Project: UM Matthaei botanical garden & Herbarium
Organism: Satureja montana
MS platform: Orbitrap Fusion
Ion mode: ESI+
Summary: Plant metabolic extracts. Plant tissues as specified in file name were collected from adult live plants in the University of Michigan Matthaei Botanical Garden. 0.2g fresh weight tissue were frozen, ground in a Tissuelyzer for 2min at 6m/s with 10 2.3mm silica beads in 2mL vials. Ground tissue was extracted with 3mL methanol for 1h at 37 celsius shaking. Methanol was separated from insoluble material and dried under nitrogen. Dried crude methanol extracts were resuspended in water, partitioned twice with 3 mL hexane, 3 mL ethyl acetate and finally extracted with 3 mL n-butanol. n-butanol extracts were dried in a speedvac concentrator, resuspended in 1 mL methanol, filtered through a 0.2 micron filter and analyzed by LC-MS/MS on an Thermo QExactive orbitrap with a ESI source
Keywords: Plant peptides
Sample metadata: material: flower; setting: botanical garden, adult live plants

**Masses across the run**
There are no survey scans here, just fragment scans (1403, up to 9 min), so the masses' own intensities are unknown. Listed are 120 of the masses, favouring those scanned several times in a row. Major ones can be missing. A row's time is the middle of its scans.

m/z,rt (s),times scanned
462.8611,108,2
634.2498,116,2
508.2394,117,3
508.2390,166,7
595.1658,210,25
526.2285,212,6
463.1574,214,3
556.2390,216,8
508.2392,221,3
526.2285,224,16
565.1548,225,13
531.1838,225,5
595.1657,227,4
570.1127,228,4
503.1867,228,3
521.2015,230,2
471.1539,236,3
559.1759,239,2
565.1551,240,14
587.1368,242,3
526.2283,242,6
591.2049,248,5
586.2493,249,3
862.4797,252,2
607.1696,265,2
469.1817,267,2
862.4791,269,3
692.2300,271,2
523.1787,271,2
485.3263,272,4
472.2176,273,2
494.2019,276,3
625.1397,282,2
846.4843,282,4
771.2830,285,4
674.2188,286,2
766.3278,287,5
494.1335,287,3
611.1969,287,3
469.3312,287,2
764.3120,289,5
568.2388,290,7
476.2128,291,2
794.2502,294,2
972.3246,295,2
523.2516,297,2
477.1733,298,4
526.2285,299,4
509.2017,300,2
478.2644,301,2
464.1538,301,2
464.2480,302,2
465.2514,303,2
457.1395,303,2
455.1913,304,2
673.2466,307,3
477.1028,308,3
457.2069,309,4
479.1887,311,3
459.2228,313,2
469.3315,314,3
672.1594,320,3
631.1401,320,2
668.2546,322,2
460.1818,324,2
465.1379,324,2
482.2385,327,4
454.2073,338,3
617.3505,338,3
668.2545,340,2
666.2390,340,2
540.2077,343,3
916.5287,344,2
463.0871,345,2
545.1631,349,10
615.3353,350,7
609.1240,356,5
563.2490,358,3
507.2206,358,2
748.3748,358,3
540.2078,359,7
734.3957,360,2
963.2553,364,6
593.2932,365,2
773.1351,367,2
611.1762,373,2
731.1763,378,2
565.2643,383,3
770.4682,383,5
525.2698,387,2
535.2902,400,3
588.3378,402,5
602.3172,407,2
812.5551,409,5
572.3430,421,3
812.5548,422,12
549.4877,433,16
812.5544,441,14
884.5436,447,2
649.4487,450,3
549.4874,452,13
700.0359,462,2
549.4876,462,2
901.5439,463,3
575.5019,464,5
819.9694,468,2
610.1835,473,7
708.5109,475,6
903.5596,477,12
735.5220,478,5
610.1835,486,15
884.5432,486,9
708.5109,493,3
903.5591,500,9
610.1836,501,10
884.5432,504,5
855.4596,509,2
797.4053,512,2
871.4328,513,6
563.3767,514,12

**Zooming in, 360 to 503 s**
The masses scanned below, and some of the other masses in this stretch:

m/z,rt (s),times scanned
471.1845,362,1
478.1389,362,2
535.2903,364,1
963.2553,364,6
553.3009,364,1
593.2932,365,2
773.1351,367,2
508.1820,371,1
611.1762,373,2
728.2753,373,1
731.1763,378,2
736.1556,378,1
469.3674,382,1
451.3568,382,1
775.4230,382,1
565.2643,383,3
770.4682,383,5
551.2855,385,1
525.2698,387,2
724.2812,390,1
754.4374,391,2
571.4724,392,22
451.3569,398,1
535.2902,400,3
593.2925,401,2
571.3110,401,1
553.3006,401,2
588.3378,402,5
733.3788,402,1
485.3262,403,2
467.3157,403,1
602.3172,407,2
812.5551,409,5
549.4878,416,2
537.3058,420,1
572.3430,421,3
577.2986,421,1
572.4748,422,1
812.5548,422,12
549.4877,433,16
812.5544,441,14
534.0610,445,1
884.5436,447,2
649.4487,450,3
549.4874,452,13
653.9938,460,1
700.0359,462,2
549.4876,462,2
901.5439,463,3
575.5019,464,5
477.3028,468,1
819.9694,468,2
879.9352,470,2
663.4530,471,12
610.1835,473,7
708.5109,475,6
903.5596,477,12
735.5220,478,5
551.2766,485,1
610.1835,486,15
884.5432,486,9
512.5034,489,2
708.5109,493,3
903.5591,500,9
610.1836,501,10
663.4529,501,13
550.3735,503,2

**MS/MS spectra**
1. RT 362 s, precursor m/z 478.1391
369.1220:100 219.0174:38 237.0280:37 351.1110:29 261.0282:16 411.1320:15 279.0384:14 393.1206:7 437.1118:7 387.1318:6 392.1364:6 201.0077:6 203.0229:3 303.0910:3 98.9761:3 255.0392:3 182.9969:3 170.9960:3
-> Unassigned.

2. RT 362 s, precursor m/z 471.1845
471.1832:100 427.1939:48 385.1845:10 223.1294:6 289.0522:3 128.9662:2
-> Precursor loses CO2 to 427.1939, C3H2O3 to 385.1845. Formula candidates: C20H32NaO11+, score 0.27.

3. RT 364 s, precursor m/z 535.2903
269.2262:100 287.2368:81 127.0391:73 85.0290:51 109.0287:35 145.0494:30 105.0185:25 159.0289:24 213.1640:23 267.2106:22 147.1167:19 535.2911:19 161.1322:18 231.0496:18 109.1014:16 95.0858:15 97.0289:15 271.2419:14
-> The ion is C29H43O9+. Confidence 0.93. Class: Prenol lipids.
Peak assignments:
- 85.0290: C4H5O2+
- 95.0858: C7H11+
- 97.0289: C5H5O2+
- 105.0185: C3H5O4+
- 109.0287: C6H5O2+
- 109.1014: C8H13+
- 127.0391: C6H7O3+
- 145.0494: C6H9O4+
- 147.1167: C11H15+
- 159.0289: C6H7O5+
- 161.1322: C12H17+
- 213.1640: C16H21+
- 231.0496: C9H11O7+
- 267.2106: C20H27+
- 269.2262: C20H29+
- 271.2419: C20H31+
- 287.2368: C20H31O+
- 535.2911: C29H43O9+ (precursor)

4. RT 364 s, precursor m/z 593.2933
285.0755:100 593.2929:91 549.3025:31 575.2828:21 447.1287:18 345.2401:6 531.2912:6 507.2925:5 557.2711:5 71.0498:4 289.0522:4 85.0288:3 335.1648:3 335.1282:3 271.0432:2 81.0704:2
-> C29H46NaO11+; most likely C29H46O11 as [M+Na]+. No structure assigned. Confidence 0.94. Class: Prenol lipids.
Chance of each structure for C29H46O11 [M+Na]+:
- 22% C=C1C(OC2OC(COC(=O)CC(=O)O)C(O)C(O)C2O)CC2C(C)(C)C(O)CCC2(C)C1CCC(C)=CCO
- 78% other
Peak assignments:
- 71.0498: C4H7O+
- 285.0755: C16H13O5+
- 289.0522: C9H14NaO9+
- 345.2401: C20H34NaO3+
- 507.2925: C26H44NaO8+ (loss of C3H2O3)
- 531.2912: C28H44NaO8+ (loss of CH2O3)
- 549.3025: C28H46NaO9+ (loss of CO2)
- 575.2828: C29H44NaO10+ (loss of H2O)
- 593.2929: C29H46NaO11+ (precursor)

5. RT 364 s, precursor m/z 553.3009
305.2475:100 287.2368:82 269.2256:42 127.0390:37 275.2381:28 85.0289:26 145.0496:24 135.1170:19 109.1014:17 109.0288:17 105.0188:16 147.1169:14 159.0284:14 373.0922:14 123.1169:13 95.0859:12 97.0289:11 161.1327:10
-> C29H45O10+; most likely C29H44O10 as [M+H]+. No structure assigned. Confidence 0.96. Class: Prenol lipids.
Peak assignments:
- 85.0289: C4H5O2+
- 95.0859: C7H11+
- 97.0289: C5H5O2+
- 105.0188: C3H5O4+
- 109.0288: C6H5O2+
- 109.1014: C8H13+
- 123.1169: C9H15+
- 127.0390: C6H7O3+
- 135.1170: C10H15+
- 145.0496: C6H9O4+
- 147.1169: C11H15+
- 159.0284: C6H7O5+
- 161.1327: C12H17+
- 269.2256: C20H29+
- 275.2381: C19H31O+
- 287.2368: C20H31O+
- 305.2475: C20H33O2+

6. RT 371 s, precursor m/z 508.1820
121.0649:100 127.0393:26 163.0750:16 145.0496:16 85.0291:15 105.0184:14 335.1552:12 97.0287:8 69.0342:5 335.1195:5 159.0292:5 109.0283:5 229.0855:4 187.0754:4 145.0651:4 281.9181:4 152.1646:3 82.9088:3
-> C24H30NO11+; most likely C24H26O11 as [M+NH4]+. No structure assigned. Confidence 0.82.
Peak assignments:
- 69.0342: C4H5O+
- 85.0291: C4H5O2+
- 97.0287: C5H5O2+
- 105.0184: C3H5O4+
- 109.0283: C6H5O2+
- 121.0649: C8H9O+
- 127.0393: C6H7O3+
- 145.0496: C6H9O4+
- 159.0292: C6H7O5+
- 163.0750: C10H11O2+

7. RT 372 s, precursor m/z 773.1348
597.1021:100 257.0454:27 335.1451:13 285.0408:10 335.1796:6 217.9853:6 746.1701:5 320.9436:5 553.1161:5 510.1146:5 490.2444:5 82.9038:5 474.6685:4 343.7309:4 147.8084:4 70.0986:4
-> Tentative composition C38H29O18+. Confidence 0.61.
Peak assignments:
- 257.0454: C14H9O5+
- 285.0408: C15H9O6+
- 335.1796: C26H23+
- 597.1021: C32H21O12+

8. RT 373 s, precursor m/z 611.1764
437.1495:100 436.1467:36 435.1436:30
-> Tentative composition C31H31O13+. A better scan would help confirm this. Some main peaks are unassigned, so the spectrum may be mixed.

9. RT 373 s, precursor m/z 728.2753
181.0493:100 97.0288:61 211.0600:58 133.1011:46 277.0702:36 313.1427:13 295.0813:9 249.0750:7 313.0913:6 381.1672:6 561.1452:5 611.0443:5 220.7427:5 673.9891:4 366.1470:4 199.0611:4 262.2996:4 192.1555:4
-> Tentative composition C33H46NO17+. Confidence 0.77.
Peak assignments:
- 97.0288: C5H5O2+
- 133.1011: C10H13+
- 181.0493: C9H9O4+
- 199.0611: C9H11O5+
- 211.0600: C10H11O5+
- 249.0750: C13H13O5+
- 277.0702: C14H13O6+
- 295.0813: C14H15O7+
- 313.0913: C14H17O8+
- 313.1427: C19H21O4+
- 366.1470: C25H20NO2+
- 561.1452: C23H29O16+

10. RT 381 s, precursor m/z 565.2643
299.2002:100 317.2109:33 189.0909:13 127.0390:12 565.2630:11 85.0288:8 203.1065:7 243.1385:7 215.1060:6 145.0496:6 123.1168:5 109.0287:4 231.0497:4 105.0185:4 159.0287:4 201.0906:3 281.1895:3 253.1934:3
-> C29H41O11+; most likely C29H40O11 as [M+H]+. No structure assigned. Confidence 0.99. Class: Prenol lipids.
Peak assignments:
- 85.0288: C4H5O2+
- 109.0287: C6H5O2+
- 123.1168: C9H15+
- 127.0390: C6H7O3+
- 145.0496: C6H9O4+
- 189.0909: C12H13O2+
- 203.1065: C13H15O2+
- 215.1060: C14H15O2+
- 243.1385: C16H19O2+
- 299.2002: C20H27O2+
- 317.2109: C20H29O3+
- 565.2630: C29H41O11+ (precursor)

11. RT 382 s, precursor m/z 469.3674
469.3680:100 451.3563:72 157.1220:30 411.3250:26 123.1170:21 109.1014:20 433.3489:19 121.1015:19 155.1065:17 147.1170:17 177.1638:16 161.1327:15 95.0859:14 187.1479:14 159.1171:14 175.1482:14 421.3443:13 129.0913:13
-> The ion is C31H49O3+. Confidence 1.00.
Peak assignments:
- 95.0859: C7H11+
- 109.1014: C8H13+
- 121.1015: C9H13+
- 123.1170: C9H15+
- 129.0913: C7H13O2+
- 147.1170: C11H15+
- 155.1065: C9H15O2+
- 157.1220: C9H17O2+
- 159.1171: C12H15+
- 161.1327: C12H17+
- 175.1482: C13H19+
- 177.1638: C13H21+
- 187.1479: C14H19+
- 411.3250: C28H43O2+ (loss of C3H6O)
- 421.3443: C30H45O+ (loss of CH4O2)
- 451.3563: C31H47O2+ (loss of H2O)
- 469.3680: C31H49O3+ (precursor)

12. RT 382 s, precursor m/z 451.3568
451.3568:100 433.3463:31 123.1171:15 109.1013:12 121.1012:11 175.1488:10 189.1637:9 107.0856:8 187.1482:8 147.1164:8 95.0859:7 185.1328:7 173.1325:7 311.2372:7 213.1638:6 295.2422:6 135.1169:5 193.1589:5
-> The ion is C31H47O2+. Confidence 1.00.
Peak assignments:
- 95.0859: C7H11+
- 107.0856: C8H11+
- 109.1013: C8H13+
- 121.1012: C9H13+
- 123.1171: C9H15+
- 135.1169: C10H15+
- 147.1164: C11H15+
- 173.1325: C13H17+
- 175.1488: C13H19+
- 185.1328: C14H17+
- 187.1482: C14H19+
- 189.1637: C14H21+
- 193.1589: C13H21O+
- 213.1638: C16H21+
- 295.2422: C22H31+
- 311.2372: C22H31O+
- 433.3463: C31H45O+ (loss of H2O)
- 451.3568: C31H47O2+ (precursor)

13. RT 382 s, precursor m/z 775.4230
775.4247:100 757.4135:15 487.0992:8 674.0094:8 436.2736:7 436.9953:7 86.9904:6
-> Tentative composition C40H64NaO13+.

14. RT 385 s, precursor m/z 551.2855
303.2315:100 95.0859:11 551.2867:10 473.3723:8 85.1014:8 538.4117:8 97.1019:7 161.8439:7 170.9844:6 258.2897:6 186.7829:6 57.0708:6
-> Tentative composition C29H43O10+. Confidence 0.57.
Peak assignments:
- 57.0708: C4H9+
- 85.1014: C6H13+
- 95.0859: C7H11+
- 97.1019: C7H13+
- 303.2315: C20H31O2+
- 551.2867: C29H43O10+ (precursor)

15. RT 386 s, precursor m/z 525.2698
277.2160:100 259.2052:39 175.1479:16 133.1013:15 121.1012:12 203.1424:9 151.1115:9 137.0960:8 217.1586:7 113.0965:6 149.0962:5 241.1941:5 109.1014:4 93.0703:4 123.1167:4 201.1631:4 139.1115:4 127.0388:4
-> Formula candidates: C27H41O10+, score 0.81. Assuming C27H41O10+: assigned product ions: 277.2160 C18H29O2+, 259.2052 C18H27O+, 241.1941 C18H25+, 217.1586 C15H21O+, 203.1424 C14H19O+, 175.1479 C13H19+, 151.1115 C10H15O+, 149.0962 C10H13O+, 137.0960 C9H13O+, 133.1013 C10H13+, 123.1167 C9H15+, 121.1012 C9H13+, 113.0965 C7H13O+, 109.1014 C8H13+, 93.0703 C7H9+. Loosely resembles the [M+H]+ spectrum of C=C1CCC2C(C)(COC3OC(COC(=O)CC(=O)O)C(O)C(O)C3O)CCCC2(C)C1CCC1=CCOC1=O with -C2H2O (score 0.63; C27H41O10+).

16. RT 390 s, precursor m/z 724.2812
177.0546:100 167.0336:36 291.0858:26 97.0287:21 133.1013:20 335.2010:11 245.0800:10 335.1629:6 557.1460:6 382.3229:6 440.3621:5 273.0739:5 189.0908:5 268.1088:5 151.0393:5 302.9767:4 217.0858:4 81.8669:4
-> Formula candidates: C34H46NO16+, score 0.54. If right, neutral C34H42O16, [M+NH4]+. Assuming C34H46NO16+: fragment formulas: 335.2010 C23H27O2+, 335.1629 C22H23O3+, 291.0858 C15H15O6+, 245.0800 C14H13O4+, 217.0858 C13H13O3+, 189.0908 C12H13O2+, 177.0546 C10H9O3+, 167.0336 C8H7O4+, 151.0393 C8H7O3+, 133.1013 C10H13+, 97.0287 C5H5O2+.

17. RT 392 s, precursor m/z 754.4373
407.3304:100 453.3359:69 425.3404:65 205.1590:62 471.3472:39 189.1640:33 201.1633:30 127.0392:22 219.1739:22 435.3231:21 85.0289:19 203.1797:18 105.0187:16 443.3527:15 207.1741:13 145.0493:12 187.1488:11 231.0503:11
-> C39H64NO13+; most likely C39H60O13 as [M+NH4]+. No structure assigned. Confidence 0.99. Class: Prenol lipids.
Peak assignments:
- 85.0289: C4H5O2+
- 105.0187: C3H5O4+
- 127.0392: C6H7O3+
- 145.0493: C6H9O4+
- 187.1488: C14H19+
- 189.1640: C14H21+
- 201.1633: C15H21+
- 203.1797: C15H23+
- 205.1590: C14H21O+
- 207.1741: C14H23O+
- 219.1739: C15H23O+
- 231.0503: C9H11O7+
- 407.3304: C29H43O+
- 425.3404: C29H45O2+
- 443.3527: C29H47O3+
- 453.3359: C30H45O3+
- 471.3472: C30H47O4+

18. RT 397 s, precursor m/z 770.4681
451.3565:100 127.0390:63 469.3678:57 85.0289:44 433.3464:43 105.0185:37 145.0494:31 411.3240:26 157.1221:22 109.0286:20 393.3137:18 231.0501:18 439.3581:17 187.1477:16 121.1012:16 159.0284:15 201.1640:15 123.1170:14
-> C40H68NO13+; most likely C40H64O13 as [M+NH4]+. No structure assigned. Confidence 0.97.
Peak assignments:
- 85.0289: C4H5O2+
- 105.0185: C3H5O4+
- 109.0286: C6H5O2+
- 121.1012: C9H13+
- 123.1170: C9H15+
- 127.0390: C6H7O3+
- 145.0494: C6H9O4+
- 157.1221: C9H17O2+
- 159.0284: C6H7O5+
- 187.1477: C14H19+
- 201.1640: C15H21+
- 231.0501: C9H11O7+
- 393.3137: C28H41O+
- 411.3240: C28H43O2+
- 439.3581: C30H47O2+
- 451.3565: C31H47O2+
- 469.3678: C31H49O3+

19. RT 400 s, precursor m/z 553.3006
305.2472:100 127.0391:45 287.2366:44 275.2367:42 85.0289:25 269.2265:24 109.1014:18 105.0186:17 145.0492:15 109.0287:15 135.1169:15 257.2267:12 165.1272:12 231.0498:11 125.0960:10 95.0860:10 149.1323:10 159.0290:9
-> The ion is C29H45O10+. Confidence 1.00. Class: Prenol lipids.
Peak assignments:
- 85.0289: C4H5O2+
- 95.0860: C7H11+
- 105.0186: C3H5O4+
- 109.0287: C6H5O2+
- 109.1014: C8H13+
- 125.0960: C8H13O+
- 127.0391: C6H7O3+
- 135.1169: C10H15+
- 145.0492: C6H9O4+
- 149.1323: C11H17+
- 159.0290: C6H7O5+
- 165.1272: C11H17O+
- 231.0498: C9H11O7+
- 257.2267: C19H29+
- 269.2265: C20H29+
- 275.2367: C19H31O+
- 287.2366: C20H31O+
- 305.2472: C20H33O2+

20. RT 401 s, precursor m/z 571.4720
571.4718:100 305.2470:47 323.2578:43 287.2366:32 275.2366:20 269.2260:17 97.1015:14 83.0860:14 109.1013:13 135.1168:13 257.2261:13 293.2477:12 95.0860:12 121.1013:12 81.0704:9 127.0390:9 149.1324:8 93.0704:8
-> Tentative composition C37H63O4+.
Peak assignments:
- 81.0704: C6H9+
- 83.0860: C6H11+
- 93.0704: C7H9+
- 95.0860: C7H11+
- 97.1015: C7H13+
- 109.1013: C8H13+
- 121.1013: C9H13+
- 127.0390: C6H7O3+
- 135.1168: C10H15+
- 149.1324: C11H17+
- 257.2261: C19H29+
- 269.2260: C20H29+
- 275.2366: C19H31O+
- 287.2366: C20H31O+
- 293.2477: C19H33O2+
- 305.2470: C20H33O2+
- 323.2578: C20H35O3+
- 571.4718: C37H63O4+ (precursor)

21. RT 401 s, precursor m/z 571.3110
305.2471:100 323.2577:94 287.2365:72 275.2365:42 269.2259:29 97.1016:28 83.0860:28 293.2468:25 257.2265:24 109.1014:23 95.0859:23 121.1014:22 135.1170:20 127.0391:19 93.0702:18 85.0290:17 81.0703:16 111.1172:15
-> The ion is C29H47O11+. Confidence 0.98.
Peak assignments:
- 81.0703: C6H9+
- 83.0860: C6H11+
- 85.0290: C4H5O2+
- 93.0702: C7H9+
- 95.0859: C7H11+
- 97.1016: C7H13+
- 109.1014: C8H13+
- 111.1172: C8H15+
- 121.1014: C9H13+
- 127.0391: C6H7O3+
- 135.1170: C10H15+
- 257.2265: C19H29+
- 269.2259: C20H29+
- 275.2365: C19H31O+
- 287.2365: C20H31O+
- 293.2468: C19H33O2+
- 305.2471: C20H33O2+
- 323.2577: C20H35O3+

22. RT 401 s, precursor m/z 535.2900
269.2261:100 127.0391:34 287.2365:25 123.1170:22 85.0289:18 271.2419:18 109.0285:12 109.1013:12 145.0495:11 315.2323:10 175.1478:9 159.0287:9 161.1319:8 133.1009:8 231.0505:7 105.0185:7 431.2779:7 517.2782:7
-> The ion is C29H43O9+. Confidence 0.99.
Peak assignments:
- 85.0289: C4H5O2+
- 105.0185: C3H5O4+
- 109.0285: C6H5O2+
- 109.1013: C8H13+
- 123.1170: C9H15+
- 127.0391: C6H7O3+
- 133.1009: C10H13+
- 145.0495: C6H9O4+
- 159.0287: C6H7O5+
- 161.1319: C12H17+
- 175.1478: C13H19+
- 231.0505: C9H11O7+
- 269.2261: C20H29+
- 271.2419: C20H31+
- 287.2365: C20H31O+
- 315.2323: C21H31O2+
- 431.2779: C26H39O5+
- 517.2782: C29H41O8+ (loss of H2O)

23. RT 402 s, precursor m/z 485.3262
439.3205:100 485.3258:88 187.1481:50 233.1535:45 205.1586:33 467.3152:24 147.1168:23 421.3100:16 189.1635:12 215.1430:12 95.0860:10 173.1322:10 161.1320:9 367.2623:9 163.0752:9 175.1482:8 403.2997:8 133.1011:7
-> The ion is C30H45O5+. Confidence 1.00. Class: Prenol lipids.
Peak assignments:
- 95.0860: C7H11+
- 133.1011: C10H13+
- 147.1168: C11H15+
- 161.1320: C12H17+
- 163.0752: C10H11O2+
- 173.1322: C13H17+
- 175.1482: C13H19+
- 187.1481: C14H19+
- 189.1635: C14H21+
- 205.1586: C14H21O+
- 215.1430: C15H19O+
- 233.1535: C15H21O2+
- 367.2623: C25H35O2+
- 403.2997: C29H39O+
- 421.3100: C29H41O2+ (loss of CH2O2 + H2O)
- 439.3205: C29H43O3+ (loss of CH2O2)
- 467.3152: C30H43O4+ (loss of H2O)
- 485.3258: C30H45O5+ (precursor)

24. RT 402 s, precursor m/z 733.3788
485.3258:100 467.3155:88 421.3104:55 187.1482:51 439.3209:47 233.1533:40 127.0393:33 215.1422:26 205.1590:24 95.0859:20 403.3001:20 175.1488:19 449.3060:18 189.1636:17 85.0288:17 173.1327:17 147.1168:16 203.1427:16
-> C39H57O13+; most likely C39H56O13 as [M+H]+. No structure assigned. Confidence 0.91.
Peak assignments:
- 85.0288: C4H5O2+
- 95.0859: C7H11+
- 127.0393: C6H7O3+
- 147.1168: C11H15+
- 173.1327: C13H17+
- 175.1488: C13H19+
- 187.1482: C14H19+
- 189.1636: C14H21+
- 203.1427: C14H19O+
- 205.1590: C14H21O+
- 215.1422: C15H19O+
- 233.1533: C15H21O2+
- 403.3001: C29H39O+
- 421.3104: C29H41O2+
- 439.3209: C29H43O3+
- 449.3060: C30H41O3+
- 467.3155: C30H43O4+
- 485.3258: C30H45O5+

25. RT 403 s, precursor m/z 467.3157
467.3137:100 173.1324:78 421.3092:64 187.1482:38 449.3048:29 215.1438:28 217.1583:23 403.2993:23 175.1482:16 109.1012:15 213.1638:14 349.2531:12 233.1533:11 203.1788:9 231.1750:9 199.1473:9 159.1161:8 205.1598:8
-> The ion is C30H43O4+. Confidence 1.00.
Peak assignments:
- 109.1012: C8H13+
- 159.1161: C12H15+
- 173.1324: C13H17+
- 175.1482: C13H19+
- 187.1482: C14H19+
- 199.1473: C15H19+
- 203.1788: C15H23+
- 213.1638: C16H21+
- 215.1438: C15H19O+
- 217.1583: C15H21O+
- 231.1750: C16H23O+
- 233.1533: C15H21O2+
- 349.2531: C25H33O+
- 403.2993: C29H39O+ (loss of CH2O2 + H2O)
- 421.3092: C29H41O2+ (loss of CH2O2)
- 449.3048: C30H41O3+ (loss of H2O)
- 467.3137: C30H43O4+ (precursor)

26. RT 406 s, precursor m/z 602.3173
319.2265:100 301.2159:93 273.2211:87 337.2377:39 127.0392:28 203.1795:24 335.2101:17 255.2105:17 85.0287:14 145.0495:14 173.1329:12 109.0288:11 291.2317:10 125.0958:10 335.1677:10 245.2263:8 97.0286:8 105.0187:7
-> C29H48NO12+; most likely C29H44O12 as [M+NH4]+. No structure assigned. Confidence 0.97.
Peak assignments:
- 85.0287: C4H5O2+
- 97.0286: C5H5O2+
- 105.0187: C3H5O4+
- 109.0288: C6H5O2+
- 125.0958: C8H13O+
- 127.0392: C6H7O3+
- 145.0495: C6H9O4+
- 173.1329: C13H17+
- 203.1795: C15H23+
- 245.2263: C18H29+
- 255.2105: C19H27+
- 273.2211: C19H29O+
- 291.2317: C19H31O2+
- 301.2159: C20H29O2+
- 319.2265: C20H31O3+
- 335.2101: C19H29NO4+•
- 337.2377: C20H33O4+

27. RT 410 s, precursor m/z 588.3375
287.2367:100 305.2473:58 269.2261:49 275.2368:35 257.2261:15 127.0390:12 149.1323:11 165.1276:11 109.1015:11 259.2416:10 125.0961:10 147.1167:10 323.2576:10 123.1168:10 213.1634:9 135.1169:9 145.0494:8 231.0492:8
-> C29H50NO11+; most likely C29H46O11 as [M+NH4]+. No structure assigned. Confidence 0.99.
Peak assignments:
- 109.1015: C8H13+
- 123.1168: C9H15+
- 125.0961: C8H13O+
- 127.0390: C6H7O3+
- 135.1169: C10H15+
- 145.0494: C6H9O4+
- 147.1167: C11H15+
- 149.1323: C11H17+
- 165.1276: C11H17O+
- 213.1634: C16H21+
- 231.0492: C9H11O7+
- 257.2261: C19H29+
- 259.2416: C19H31+
- 269.2261: C20H29+
- 275.2368: C19H31O+
- 287.2367: C20H31O+
- 305.2473: C20H33O2+
- 323.2576: C20H35O3+

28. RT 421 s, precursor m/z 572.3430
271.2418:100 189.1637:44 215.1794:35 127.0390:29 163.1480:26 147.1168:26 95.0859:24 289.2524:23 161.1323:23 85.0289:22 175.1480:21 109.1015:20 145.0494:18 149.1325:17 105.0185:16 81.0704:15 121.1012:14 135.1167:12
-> C29H50NO10+; most likely C29H46O10 as [M+NH4]+. No structure assigned. Confidence 0.99. Class: Prenol lipids.
Peak assignments:
- 81.0704: C6H9+
- 85.0289: C4H5O2+
- 95.0859: C7H11+
- 105.0185: C3H5O4+
- 109.1015: C8H13+
- 121.1012: C9H13+
- 127.0390: C6H7O3+
- 135.1167: C10H15+
- 145.0494: C6H9O4+
- 147.1168: C11H15+
- 149.1325: C11H17+
- 161.1323: C12H17+
- 163.1480: C12H19+
- 175.1480: C13H19+
- 189.1637: C14H21+
- 215.1794: C16H23+
- 271.2418: C20H31+
- 289.2524: C20H33O+

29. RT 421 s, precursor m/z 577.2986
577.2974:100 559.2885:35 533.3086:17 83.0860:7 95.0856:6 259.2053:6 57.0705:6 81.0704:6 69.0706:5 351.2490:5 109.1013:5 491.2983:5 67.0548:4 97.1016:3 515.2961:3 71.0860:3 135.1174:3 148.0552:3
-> Elutes with scan 28, and together they fit one molecule, C29H46O10, as [M+NH4]+ there and [M+Na]+ here. That would make the ion C29H46NaO10+.
Peak assignments:
- 57.0705: C4H9+
- 67.0548: C5H7+
- 69.0706: C5H9+
- 71.0860: C5H11+
- 81.0704: C6H9+
- 83.0860: C6H11+
- 95.0856: C7H11+
- 97.1016: C7H13+
- 109.1013: C8H13+
- 135.1174: C10H15+
- 259.2053: C18H27O+
- 351.2490: C19H36NaO4+
- 491.2983: C26H44NaO7+ (loss of C3H2O3)
- 515.2961: C28H44NaO7+ (loss of CH2O3)
- 533.3086: C28H46NaO8+ (loss of CO2)
- 559.2885: C29H44NaO9+ (loss of H2O)
- 577.2974: C29H46NaO10+ (precursor)

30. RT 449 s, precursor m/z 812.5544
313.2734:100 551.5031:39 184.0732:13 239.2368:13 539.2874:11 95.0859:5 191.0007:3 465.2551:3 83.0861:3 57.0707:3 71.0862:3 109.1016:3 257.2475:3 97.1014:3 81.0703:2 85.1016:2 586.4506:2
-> The fragments point to sulfoquinovosyldiacylglycerol: SQDG 16:0_16:0, C41H78O12S, [M+NH4]+. The spectrum gives chain length, not branching or attachment site.
Peak assignments:
- 95.0859: C7H11+
- 239.2368: C16H31O+
- 313.2734: C19H37O3+
- 539.2874: C25H47O10S+
- 551.5031: C35H67O4+

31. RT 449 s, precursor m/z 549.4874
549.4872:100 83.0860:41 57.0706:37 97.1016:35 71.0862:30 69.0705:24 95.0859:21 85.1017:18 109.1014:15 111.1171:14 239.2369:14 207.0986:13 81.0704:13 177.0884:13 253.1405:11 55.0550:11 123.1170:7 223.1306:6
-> The ion is C35H65O4+. Confidence 0.97.
Peak assignments:
- 55.0550: C4H7+
- 57.0706: C4H9+
- 69.0705: C5H9+
- 71.0862: C5H11+
- 81.0704: C6H9+
- 83.0860: C6H11+
- 85.1017: C6H13+
- 95.0859: C7H11+
- 97.1016: C7H13+
- 109.1014: C8H13+
- 111.1171: C8H15+
- 123.1170: C9H15+
- 239.2369: C16H31O+
- 549.4872: C35H65O4+ (precursor)

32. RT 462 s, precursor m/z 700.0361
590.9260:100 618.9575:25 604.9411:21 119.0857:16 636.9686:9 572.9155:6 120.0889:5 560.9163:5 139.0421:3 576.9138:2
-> By mass alone: 119.0857 C9H11+.

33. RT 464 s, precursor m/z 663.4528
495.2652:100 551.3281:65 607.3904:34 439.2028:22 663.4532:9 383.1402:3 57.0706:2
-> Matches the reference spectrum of Tris(2,4-di-tert-butylphenyl)phosphate. Formula C42H63O4P, ion [M+H]+, structure CC(C)(C)c1ccc(OP(=O)(Oc2ccc(C(C)(C)C)cc2C(C)(C)C)Oc2ccc(C(C)(C)C)cc2C(C)(C)C)c(C(C)(C)C)c1.
Peak assignments:
- 383.1402: C22H24O4P+
- 439.2028: C26H32O4P+
- 495.2652: C30H40O4P+
- 551.3281: C34H48O4P+
- 607.3904: C38H56O4P+ (loss of C4H8)
- 663.4532: C42H64O4P+ (precursor)

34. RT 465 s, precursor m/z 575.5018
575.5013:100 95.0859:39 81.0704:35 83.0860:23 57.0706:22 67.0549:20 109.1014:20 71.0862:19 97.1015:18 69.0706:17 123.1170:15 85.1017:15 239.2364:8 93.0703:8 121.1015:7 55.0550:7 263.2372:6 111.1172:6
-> C37H67O4+; most likely C37H68O5 as [M+H-H2O]+. No structure assigned. Confidence 0.95. Class: Glycerolipids.
Peak assignments:
- 55.0550: C4H7+
- 57.0706: C4H9+
- 67.0549: C5H7+
- 69.0706: C5H9+
- 71.0862: C5H11+
- 81.0704: C6H9+
- 83.0860: C6H11+
- 85.1017: C6H13+
- 93.0703: C7H9+
- 95.0859: C7H11+
- 97.1015: C7H13+
- 109.1014: C8H13+
- 111.1172: C8H15+
- 121.1015: C9H13+
- 123.1170: C9H15+
- 239.2364: C16H31O+
- 263.2372: C18H31O+
- 575.5013: C37H67O4+ (precursor)

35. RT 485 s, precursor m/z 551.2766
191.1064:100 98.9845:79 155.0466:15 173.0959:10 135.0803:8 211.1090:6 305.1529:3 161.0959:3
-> C29H44O8P+; most likely C29H43O8P as [M+H]+. No structure assigned. Confidence 0.91.
Chance of each structure for C29H43O8P [M+H]+:
- 20% CCCCOP(=O)(OCCCC)OCC(O)COc1ccc(C(C)(C)c2ccc(OCC3CO3)cc2)cc1 (in silico)
- 80% other
Peak assignments:
- 98.9845: H4O4P+
- 135.0803: C9H11O+
- 155.0466: C4H12O4P+
- 173.0959: C12H13O+
- 191.1064: C12H15O2+
- 211.1090: C8H20O4P+

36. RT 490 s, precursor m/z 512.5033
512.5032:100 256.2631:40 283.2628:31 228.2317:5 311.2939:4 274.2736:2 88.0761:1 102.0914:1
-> The ion is C32H66NO3+. Confidence 0.99.
Peak assignments:
- 228.2317: C14H30NO+
- 256.2631: C16H34NO+
- 274.2736: C16H36NO2+
- 283.2628: C18H35O2+
- 311.2939: C20H39O2+
- 512.5032: C32H66NO3+ (precursor)

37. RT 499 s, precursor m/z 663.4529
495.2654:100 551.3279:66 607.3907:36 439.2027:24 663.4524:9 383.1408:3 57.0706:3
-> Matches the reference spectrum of Tris(2,4-di-tert-butylphenyl)phosphate. Formula C42H63O4P, ion [M+H]+, structure CC(C)(C)c1ccc(OP(=O)(Oc2ccc(C(C)(C)C)cc2C(C)(C)C)Oc2ccc(C(C)(C)C)cc2C(C)(C)C)c(C(C)(C)C)c1. Compound class: Organic phosphoric acids and derivatives.
Peak assignments:
- 383.1408: C22H24O4P+
- 439.2027: C26H32O4P+
- 495.2654: C30H40O4P+
- 551.3279: C34H48O4P+
- 607.3907: C38H56O4P+ (loss of C4H8)
- 663.4524: C42H64O4P+ (precursor)

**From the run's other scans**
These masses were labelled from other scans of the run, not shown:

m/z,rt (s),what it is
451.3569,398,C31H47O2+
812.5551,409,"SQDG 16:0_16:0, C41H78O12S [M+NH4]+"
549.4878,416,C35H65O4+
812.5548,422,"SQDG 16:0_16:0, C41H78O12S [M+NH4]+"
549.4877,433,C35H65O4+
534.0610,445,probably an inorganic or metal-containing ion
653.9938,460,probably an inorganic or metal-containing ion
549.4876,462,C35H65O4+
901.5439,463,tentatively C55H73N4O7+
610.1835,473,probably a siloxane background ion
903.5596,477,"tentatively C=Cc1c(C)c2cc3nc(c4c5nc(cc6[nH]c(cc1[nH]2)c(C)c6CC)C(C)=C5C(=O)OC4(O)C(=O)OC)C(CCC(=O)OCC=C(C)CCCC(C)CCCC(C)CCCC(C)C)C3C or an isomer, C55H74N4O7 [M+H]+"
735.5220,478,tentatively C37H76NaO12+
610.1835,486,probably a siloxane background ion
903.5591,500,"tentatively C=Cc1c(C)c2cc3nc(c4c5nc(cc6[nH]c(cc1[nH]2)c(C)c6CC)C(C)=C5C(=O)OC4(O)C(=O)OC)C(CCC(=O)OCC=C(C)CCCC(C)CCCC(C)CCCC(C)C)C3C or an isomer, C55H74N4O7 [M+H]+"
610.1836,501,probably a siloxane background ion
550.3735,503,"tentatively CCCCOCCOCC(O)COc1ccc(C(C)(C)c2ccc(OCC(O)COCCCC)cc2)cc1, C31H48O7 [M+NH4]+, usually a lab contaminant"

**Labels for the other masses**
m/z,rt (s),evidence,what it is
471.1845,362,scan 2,unknown
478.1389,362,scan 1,unknown
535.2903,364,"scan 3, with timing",probably [M+H-H2O]+ of the molecule that gives 553.3009 (C29H44O10)
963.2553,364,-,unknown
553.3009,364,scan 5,probably C29H44O10 [M+H]+
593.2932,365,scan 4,probably C29H46O11 [M+Na]+
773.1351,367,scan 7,tentatively C38H29O18+
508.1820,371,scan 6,probably C24H26O11 [M+NH4]+
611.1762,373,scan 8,tentatively C31H31O13+ (the spectrum may be mixed)
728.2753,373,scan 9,tentatively C33H46NO17+
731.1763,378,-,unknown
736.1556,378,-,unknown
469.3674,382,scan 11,C31H49O3+
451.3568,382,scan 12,C31H47O2+
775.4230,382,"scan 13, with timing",probably [M+Na]+ of the molecule that gives 770.4682 (C40H64O13)
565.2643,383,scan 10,probably C29H40O11 [M+H]+
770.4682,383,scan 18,probably C40H64O13 [M+NH4]+
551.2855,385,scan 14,tentatively C29H43O10+
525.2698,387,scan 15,unknown
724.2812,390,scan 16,unknown
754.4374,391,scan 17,probably C39H60O13 [M+NH4]+
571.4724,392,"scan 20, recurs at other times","tentatively C37H63O4+ (perhaps background, or a peak's tail)"
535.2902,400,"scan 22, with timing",probably [M+H-2H2O]+ of the molecule that gives 588.3378 (C29H46O11)
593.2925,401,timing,probably [M+Na]+ of the molecule that gives 588.3378 (C29H46O11)
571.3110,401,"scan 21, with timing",probably [M+H]+ of the molecule that gives 588.3378 (C29H46O11)
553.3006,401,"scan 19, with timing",probably [M+H-H2O]+ of the molecule that gives 588.3378 (C29H46O11)
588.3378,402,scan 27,probably C29H46O11 [M+NH4]+
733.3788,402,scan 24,probably C39H56O13 [M+H]+
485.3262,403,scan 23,C30H45O5+
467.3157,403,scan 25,C30H43O4+
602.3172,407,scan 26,probably C29H44O12 [M+NH4]+
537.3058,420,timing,probably [M+H-H2O]+ of the molecule that gives 572.3430 (C29H46O10)
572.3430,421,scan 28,probably C29H46O10 [M+NH4]+
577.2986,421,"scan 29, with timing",probably [M+Na]+ of the molecule that gives 572.3430 (C29H46O10)
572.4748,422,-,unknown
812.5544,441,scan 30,"SQDG 16:0_16:0, C41H78O12S [M+NH4]+"
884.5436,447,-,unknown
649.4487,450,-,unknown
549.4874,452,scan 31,C35H65O4+
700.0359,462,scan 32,unknown
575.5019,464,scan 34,probably C37H68O5 [M+H-H2O]+
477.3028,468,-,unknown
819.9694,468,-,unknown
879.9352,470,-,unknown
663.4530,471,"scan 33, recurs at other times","putatively Tris(2,4-di-tert-butylphenyl)phosphate, C42H63O4P [M+H]+, usually a lab contaminant (perhaps background, or a peak's tail)"
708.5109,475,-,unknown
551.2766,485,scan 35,probably C29H43O8P [M+H]+
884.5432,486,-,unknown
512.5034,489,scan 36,C32H66NO3+
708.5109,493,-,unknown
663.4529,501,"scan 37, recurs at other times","putatively Tris(2,4-di-tert-butylphenyl)phosphate, C42H63O4P [M+H]+, usually a lab contaminant (perhaps background, or a peak's tail)"

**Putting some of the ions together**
- At 364 s, 2 masses probably come from one molecule, C29H44O10: 553.3009 [M+H]+ and 535.2903 [M+H-H2O]+.
- At 383 s, 2 masses probably come from one molecule, C40H64O13: 770.4682 [M+NH4]+ and 775.4230 [M+Na]+.
- At 402 s, 5 masses probably come from one molecule, C29H46O11: 588.3378 [M+NH4]+, 571.3110 [M+H]+, 593.2925 [M+Na]+, 553.3006 [M+H-H2O]+ and 535.2902 [M+H-2H2O]+.
- At 421 s, 3 masses probably come from one molecule, C29H46O10: 572.3430 [M+NH4]+, 577.2986 [M+Na]+ and 537.3058 [M+H-H2O]+.